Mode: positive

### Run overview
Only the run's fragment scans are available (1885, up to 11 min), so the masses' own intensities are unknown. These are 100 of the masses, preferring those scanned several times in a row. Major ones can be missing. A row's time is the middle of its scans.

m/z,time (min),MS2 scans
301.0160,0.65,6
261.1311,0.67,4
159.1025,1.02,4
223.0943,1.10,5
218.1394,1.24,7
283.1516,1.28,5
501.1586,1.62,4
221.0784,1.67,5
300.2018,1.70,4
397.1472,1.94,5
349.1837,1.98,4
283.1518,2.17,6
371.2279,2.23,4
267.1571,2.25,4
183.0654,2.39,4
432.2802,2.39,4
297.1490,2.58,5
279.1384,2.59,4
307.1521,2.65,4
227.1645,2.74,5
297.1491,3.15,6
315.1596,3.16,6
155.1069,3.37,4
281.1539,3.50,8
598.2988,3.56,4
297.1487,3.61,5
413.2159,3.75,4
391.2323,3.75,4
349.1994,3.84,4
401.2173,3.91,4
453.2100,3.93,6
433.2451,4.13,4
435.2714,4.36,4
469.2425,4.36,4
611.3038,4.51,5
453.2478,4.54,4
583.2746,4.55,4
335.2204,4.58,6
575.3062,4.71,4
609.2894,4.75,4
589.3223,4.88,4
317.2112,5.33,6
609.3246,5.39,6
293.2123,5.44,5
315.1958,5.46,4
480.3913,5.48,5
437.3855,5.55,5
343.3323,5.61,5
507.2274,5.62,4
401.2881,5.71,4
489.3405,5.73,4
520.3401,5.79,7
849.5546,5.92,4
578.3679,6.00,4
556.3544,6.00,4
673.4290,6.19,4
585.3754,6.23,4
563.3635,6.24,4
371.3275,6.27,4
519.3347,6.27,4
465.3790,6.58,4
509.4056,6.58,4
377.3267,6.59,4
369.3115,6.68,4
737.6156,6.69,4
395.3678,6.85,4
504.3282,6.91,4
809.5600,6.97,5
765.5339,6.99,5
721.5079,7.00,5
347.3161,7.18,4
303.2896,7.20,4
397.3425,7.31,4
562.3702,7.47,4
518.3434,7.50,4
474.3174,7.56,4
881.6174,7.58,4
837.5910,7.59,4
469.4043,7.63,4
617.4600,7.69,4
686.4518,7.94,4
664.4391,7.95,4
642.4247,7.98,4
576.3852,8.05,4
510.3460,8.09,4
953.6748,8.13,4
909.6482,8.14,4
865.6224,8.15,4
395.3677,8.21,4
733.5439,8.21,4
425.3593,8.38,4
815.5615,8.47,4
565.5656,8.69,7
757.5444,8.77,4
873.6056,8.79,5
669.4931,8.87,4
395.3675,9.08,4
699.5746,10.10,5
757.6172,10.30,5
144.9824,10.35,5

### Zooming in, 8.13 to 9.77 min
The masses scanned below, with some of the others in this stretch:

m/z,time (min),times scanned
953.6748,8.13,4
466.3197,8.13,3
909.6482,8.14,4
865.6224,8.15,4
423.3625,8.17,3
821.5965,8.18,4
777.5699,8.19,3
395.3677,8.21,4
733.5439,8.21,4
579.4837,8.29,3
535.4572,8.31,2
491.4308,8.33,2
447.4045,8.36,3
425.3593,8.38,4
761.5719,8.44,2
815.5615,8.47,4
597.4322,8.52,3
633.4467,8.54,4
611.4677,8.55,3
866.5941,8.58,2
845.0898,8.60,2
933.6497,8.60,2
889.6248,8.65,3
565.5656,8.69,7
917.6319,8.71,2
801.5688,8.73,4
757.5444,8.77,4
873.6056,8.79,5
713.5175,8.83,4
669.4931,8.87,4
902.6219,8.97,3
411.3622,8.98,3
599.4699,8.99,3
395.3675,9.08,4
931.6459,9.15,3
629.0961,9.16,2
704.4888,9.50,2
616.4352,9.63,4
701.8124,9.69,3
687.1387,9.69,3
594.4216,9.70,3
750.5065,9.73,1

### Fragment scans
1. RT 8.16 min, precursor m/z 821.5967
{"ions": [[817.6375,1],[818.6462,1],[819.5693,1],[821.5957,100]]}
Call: Tentative composition C42H86NaO13+. This ion alone may not settle the call.

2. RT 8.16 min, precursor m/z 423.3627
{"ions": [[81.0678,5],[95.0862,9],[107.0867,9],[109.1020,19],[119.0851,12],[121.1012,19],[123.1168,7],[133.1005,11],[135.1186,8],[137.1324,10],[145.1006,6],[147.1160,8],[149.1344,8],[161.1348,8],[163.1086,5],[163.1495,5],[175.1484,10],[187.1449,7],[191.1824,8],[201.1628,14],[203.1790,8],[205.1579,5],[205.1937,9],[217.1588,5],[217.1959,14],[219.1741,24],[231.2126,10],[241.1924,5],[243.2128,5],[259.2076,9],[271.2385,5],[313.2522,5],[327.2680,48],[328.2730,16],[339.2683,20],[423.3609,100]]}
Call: Likely formula C30H46O ([M+H]+, ion C30H47O+).
Assigned peaks:
423.3609 precursor
339.2683 C24H35O+ (C6H12 lost)
327.2680 C23H35O+ (C7H12 lost)
313.2522 C22H33O+
219.1741 C15H23O+
217.1588 C15H21O+
205.1937 C15H25+
205.1579 C14H21O+
203.1790 C15H23+
201.1628 C15H21+
175.1484 C13H19+
147.1160 C11H15+
145.1006 C11H13+
137.1324 C10H17+
133.1005 C10H13+
123.1168 C9H15+
121.1012 C9H13+
119.0851 C9H11+
95.0862 C7H11+

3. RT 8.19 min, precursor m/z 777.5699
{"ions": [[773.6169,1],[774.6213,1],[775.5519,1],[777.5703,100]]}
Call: Tentative composition C40H82NaO12+. This ion alone may not settle the call.

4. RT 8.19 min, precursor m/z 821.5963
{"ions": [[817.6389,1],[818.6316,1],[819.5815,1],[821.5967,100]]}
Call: Tentative composition C42H86NaO13+. This ion alone may not settle the call.

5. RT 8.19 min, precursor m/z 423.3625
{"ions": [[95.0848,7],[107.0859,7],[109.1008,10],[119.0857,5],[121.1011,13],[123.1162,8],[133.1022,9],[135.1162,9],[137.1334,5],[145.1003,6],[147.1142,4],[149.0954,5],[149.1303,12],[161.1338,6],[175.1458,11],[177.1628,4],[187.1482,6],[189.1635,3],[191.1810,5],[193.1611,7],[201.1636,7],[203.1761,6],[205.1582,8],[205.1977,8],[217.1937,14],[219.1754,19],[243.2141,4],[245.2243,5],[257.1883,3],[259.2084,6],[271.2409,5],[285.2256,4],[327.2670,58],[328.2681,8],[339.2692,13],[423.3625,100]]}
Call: Likely formula C30H46O ([M+H]+, ion C30H47O+).
Assigned peaks:
423.3625 precursor
339.2692 C24H35O+ (C6H12 lost)
327.2670 C23H35O+ (C7H12 lost)
271.2409 C20H31+
217.1937 C16H25+
205.1582 C14H21O+
201.1636 C15H21+
189.1635 C14H21+
187.1482 C14H19+
177.1628 C13H21+
149.0954 C10H13O+
145.1003 C11H13+
135.1162 C10H15+
123.1162 C9H15+
121.1011 C9H13+
119.0857 C9H11+
109.1008 C8H13+
107.0859 C8H11+
95.0848 C7H11+

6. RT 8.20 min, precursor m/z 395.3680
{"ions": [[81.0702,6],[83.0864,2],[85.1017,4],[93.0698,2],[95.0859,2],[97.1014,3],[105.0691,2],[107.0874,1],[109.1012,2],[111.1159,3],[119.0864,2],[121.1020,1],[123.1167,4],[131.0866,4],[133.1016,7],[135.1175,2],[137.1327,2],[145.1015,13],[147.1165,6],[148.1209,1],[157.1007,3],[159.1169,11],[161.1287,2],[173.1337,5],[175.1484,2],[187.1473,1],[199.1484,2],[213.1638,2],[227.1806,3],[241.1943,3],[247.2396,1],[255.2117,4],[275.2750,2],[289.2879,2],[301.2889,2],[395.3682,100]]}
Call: Tentative composition C29H47+. Class: Steroids and steroid derivatives.
Candidates, with the chance of each:
Ikshusterol, CCC(CCC(C)C1CCC2C3C(O)C=C4CC(O)CCC4(C)C3CCC12C)C(C)C as [M+H-2H2O]+ 19%
Stigmast-4-ene-3,6-diol, CCC(CCC(C)C1CCC2C3CC(O)C4=CC(O)CCC4(C)C3CCC12C)C(C)C as [M+H-2H2O]+ 4%
CCC(CCC(C)C1CCC2C3C=CC4=CC=CCC4(C)C3CCC12C)C(C)C as [M+H]+ 4%
none of these 73%
Assigned peaks:
395.3682 precursor
301.2889 C22H37+ (C7H10 lost)
289.2879 C21H37+
241.1943 C18H25+
213.1638 C16H21+
199.1484 C15H19+
187.1473 C14H19+
175.1484 C13H19+
159.1169 C12H15+
157.1007 C12H13+
147.1165 C11H15+
145.1015 C11H13+
137.1327 C10H17+
135.1175 C10H15+
133.1016 C10H13+
123.1167 C9H15+
121.1020 C9H13+
111.1159 C8H15+
109.1012 C8H13+
105.0691 C8H9+
97.1014 C7H13+
95.0859 C7H11+
93.0698 C7H9+
85.1017 C6H13+
81.0702 C6H9+

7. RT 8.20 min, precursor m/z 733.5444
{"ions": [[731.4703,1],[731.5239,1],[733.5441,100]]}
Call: Tentative composition C38H78NaO11+. This ion alone may not settle the call.

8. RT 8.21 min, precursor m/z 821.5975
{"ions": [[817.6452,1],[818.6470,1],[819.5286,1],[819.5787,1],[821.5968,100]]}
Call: Tentative composition C42H86NaO13+. This ion alone may not settle the call.

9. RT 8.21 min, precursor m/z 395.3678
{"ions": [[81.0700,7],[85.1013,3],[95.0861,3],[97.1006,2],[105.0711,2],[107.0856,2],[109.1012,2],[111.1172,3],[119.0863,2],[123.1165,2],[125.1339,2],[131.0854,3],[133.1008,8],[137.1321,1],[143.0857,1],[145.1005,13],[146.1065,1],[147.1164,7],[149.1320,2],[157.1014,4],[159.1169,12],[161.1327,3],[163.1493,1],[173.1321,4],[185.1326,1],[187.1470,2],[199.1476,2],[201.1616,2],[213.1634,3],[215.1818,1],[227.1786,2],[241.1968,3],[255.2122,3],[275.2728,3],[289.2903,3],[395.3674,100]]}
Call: Tentative composition C29H47+.
Candidates, with the chance of each:
Ikshusterol, CCC(CCC(C)C1CCC2C3C(O)C=C4CC(O)CCC4(C)C3CCC12C)C(C)C as [M+H-2H2O]+ 19%
Stigmast-4-ene-3,6-diol, CCC(CCC(C)C1CCC2C3CC(O)C4=CC(O)CCC4(C)C3CCC12C)C(C)C as [M+H-2H2O]+ 4%
CCC(CCC(C)C1CCC2C3C=CC4=CC=CCC4(C)C3CCC12C)C(C)C as [M+H]+ 4%
none of these 73%
Assigned peaks:
395.3674 precursor
275.2728 C20H35+
227.1786 C17H23+
213.1634 C16H21+
199.1476 C15H19+
187.1470 C14H19+
185.1326 C14H17+
173.1321 C13H17+
161.1327 C12H17+
159.1169 C12H15+
157.1014 C12H13+
149.1320 C11H17+
147.1164 C11H15+
145.1005 C11H13+
143.0857 C11H11+
137.1321 C10H17+
133.1008 C10H13+
131.0854 C10H11+
123.1165 C9H15+
111.1172 C8H15+
109.1012 C8H13+
107.0856 C8H11+
97.1006 C7H13+
95.0861 C7H11+
85.1013 C6H13+
81.0700 C6H9+

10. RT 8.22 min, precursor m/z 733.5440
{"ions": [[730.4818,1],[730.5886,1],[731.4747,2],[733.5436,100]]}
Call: Tentative composition C38H78NaO11+. This ion alone may not settle the call.

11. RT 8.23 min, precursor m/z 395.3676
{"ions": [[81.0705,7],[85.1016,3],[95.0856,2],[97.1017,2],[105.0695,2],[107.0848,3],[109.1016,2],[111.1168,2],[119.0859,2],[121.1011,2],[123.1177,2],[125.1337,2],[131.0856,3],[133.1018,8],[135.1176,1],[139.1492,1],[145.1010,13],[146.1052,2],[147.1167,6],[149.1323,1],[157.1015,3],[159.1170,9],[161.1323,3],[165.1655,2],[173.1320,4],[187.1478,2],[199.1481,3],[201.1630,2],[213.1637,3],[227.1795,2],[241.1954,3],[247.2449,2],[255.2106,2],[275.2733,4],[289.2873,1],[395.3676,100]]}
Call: Tentative composition C29H47+.
Candidates, with the chance of each:
Ikshusterol, CCC(CCC(C)C1CCC2C3C(O)C=C4CC(O)CCC4(C)C3CCC12C)C(C)C as [M+H-2H2O]+ 19%
Stigmast-4-ene-3,6-diol, CCC(CCC(C)C1CCC2C3CC(O)C4=CC(O)CCC4(C)C3CCC12C)C(C)C as [M+H-2H2O]+ 4%
CCC(CCC(C)C1CCC2C3C=CC4=CC=CCC4(C)C3CCC12C)C(C)C as [M+H]+ 4%
none of these 73%
Assigned peaks:
395.3676 precursor
289.2873 C21H37+
275.2733 C20H35+
255.2106 C19H27+
241.1954 C18H25+
227.1795 C17H23+
213.1637 C16H21+
201.1630 C15H21+
199.1481 C15H19+
187.1478 C14H19+
173.1320 C13H17+
161.1323 C12H17+
159.1170 C12H15+
157.1015 C12H13+
149.1323 C11H17+
147.1167 C11H15+
145.1010 C11H13+
133.1018 C10H13+
131.0856 C10H11+
121.1011 C9H13+
119.0859 C9H11+
111.1168 C8H15+
109.1016 C8H13+
107.0848 C8H11+
105.0695 C8H9+
97.1017 C7H13+
95.0856 C7H11+
85.1016 C6H13+
81.0705 C6H9+

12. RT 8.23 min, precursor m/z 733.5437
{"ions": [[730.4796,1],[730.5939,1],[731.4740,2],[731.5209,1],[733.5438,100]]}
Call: Tentative composition C38H78NaO11+. This ion alone may not settle the call.

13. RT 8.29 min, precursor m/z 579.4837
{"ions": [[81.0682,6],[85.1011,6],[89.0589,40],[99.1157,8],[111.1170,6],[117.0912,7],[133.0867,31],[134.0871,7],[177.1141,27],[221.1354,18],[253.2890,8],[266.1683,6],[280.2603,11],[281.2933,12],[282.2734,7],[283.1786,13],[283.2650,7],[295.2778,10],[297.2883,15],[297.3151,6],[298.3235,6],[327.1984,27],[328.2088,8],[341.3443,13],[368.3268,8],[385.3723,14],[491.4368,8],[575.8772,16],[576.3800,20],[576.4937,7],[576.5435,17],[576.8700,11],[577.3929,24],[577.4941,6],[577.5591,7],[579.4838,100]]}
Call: Composition C32H67O8+; not identified further. A better scan would help confirm this.

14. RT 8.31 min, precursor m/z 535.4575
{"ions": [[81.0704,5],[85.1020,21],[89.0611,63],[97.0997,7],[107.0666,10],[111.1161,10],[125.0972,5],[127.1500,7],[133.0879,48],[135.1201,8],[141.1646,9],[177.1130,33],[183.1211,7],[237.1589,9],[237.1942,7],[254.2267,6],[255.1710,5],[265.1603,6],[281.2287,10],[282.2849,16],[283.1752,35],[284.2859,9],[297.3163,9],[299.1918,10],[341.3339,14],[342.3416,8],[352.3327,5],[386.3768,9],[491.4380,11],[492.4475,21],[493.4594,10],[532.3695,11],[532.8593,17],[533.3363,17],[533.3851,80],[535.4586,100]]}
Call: Tentative composition C30H63O7+.

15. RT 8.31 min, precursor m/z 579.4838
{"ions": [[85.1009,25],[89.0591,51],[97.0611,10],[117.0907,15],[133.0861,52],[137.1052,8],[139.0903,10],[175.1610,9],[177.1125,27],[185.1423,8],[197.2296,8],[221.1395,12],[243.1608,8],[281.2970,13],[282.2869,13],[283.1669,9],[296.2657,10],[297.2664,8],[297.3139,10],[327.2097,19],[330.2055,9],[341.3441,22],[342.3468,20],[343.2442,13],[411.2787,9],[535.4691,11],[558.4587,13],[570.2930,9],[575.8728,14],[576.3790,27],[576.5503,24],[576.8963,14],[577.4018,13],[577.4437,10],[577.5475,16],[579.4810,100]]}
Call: Tentative composition C32H67O8+.

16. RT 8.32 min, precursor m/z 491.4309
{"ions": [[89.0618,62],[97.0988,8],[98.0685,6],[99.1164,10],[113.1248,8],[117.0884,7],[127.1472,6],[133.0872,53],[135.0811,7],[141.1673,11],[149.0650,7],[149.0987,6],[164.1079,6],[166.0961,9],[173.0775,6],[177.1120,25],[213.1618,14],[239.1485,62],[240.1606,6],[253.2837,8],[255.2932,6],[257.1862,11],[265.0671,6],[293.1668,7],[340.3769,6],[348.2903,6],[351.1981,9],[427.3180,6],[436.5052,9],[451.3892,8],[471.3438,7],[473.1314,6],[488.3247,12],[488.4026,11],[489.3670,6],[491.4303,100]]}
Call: Likely formula C28H58O6 ([M+H]+, ion C28H59O6+).

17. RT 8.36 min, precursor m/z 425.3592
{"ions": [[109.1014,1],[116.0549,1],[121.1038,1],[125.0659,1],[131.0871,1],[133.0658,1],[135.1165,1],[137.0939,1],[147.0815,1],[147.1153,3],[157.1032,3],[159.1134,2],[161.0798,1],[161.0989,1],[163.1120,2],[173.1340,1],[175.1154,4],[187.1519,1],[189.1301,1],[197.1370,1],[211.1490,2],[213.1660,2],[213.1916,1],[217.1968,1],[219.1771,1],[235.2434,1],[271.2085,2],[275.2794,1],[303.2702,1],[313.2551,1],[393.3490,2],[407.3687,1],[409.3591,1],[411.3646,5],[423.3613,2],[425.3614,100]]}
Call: Tentative composition C24H50NaO4+. This ion alone may not settle the call.

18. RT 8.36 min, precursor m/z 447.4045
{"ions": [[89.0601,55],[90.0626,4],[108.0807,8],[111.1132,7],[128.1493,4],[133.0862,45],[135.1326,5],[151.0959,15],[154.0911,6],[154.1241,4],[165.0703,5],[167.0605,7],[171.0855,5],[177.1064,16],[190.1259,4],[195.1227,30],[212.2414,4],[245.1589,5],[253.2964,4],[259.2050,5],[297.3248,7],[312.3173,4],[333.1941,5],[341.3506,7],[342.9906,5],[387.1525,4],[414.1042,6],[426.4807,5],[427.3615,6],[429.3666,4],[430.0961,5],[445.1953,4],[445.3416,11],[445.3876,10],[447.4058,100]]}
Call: Tentative composition C26H55O5+.
Candidates for C26H54O5 [M+H]+, with the chance of each:
2-[2-[2-(2-octadecoxyethoxy)ethoxy]ethoxy]ethanol, CCCCCCCCCCCCCCCCCCOCCOCCOCCOCCO 31%
none of these 69%
Assigned peaks:
447.4058 precursor
195.1227 C8H19O5+
151.0959 C6H15O4+

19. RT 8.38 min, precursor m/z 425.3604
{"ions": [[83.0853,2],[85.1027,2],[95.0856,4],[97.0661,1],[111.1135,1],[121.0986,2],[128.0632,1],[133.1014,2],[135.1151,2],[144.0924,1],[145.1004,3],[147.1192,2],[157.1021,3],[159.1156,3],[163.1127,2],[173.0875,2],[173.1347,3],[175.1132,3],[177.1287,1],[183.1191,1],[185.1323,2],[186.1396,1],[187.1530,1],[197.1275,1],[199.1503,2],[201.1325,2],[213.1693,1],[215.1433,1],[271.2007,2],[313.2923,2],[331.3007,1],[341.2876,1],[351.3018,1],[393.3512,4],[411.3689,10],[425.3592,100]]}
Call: Tentative composition C24H50NaO4+. This ion alone may not settle the call.

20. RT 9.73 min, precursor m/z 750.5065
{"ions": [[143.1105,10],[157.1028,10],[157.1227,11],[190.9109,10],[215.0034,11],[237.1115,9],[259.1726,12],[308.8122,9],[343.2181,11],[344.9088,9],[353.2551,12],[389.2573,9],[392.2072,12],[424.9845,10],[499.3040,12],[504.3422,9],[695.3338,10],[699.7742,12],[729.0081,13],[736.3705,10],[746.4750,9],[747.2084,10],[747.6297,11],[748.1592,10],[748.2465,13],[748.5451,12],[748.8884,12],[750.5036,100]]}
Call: Tentative composition C42H73NO8P+.

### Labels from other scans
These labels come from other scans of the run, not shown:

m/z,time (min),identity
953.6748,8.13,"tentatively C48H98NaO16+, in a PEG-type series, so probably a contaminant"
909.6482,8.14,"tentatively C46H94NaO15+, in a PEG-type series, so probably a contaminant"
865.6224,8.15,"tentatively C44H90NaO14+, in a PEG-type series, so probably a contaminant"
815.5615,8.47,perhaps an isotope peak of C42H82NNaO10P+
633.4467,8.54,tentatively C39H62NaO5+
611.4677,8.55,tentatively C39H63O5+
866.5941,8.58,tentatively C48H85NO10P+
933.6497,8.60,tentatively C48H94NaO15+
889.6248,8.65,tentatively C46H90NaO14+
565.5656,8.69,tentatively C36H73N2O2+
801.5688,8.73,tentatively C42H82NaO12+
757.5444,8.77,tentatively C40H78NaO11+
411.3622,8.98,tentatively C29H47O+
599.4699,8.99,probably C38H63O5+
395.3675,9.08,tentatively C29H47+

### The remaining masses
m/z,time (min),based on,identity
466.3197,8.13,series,"likely an ethoxylated polymer, in a series 44.026 Da apart in neutral mass"
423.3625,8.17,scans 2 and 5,probably C30H46O [M+H]+
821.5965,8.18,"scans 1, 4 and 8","tentatively C42H86NaO13+, in a PEG-type series, so probably a contaminant"
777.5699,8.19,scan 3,"tentatively C40H82NaO12+, in a PEG-type series, so probably a contaminant"
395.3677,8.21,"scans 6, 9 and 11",tentatively C29H47+
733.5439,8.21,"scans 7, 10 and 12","tentatively C38H78NaO11+, in a PEG-type series, so probably a contaminant"
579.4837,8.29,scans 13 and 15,probably C32H67O8+
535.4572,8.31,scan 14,tentatively C30H63O7+
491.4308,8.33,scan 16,probably C28H58O6 [M+H]+
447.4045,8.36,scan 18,tentatively C26H55O5+
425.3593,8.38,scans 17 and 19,tentatively C24H50NaO4+
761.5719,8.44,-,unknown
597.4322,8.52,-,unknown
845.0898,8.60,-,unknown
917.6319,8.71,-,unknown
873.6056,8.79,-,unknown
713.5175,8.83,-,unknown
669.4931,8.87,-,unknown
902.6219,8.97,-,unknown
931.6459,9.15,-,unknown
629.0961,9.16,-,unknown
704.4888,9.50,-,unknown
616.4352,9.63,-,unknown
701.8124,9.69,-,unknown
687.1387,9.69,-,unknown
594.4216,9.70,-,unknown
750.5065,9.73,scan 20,tentatively C42H73NO8P+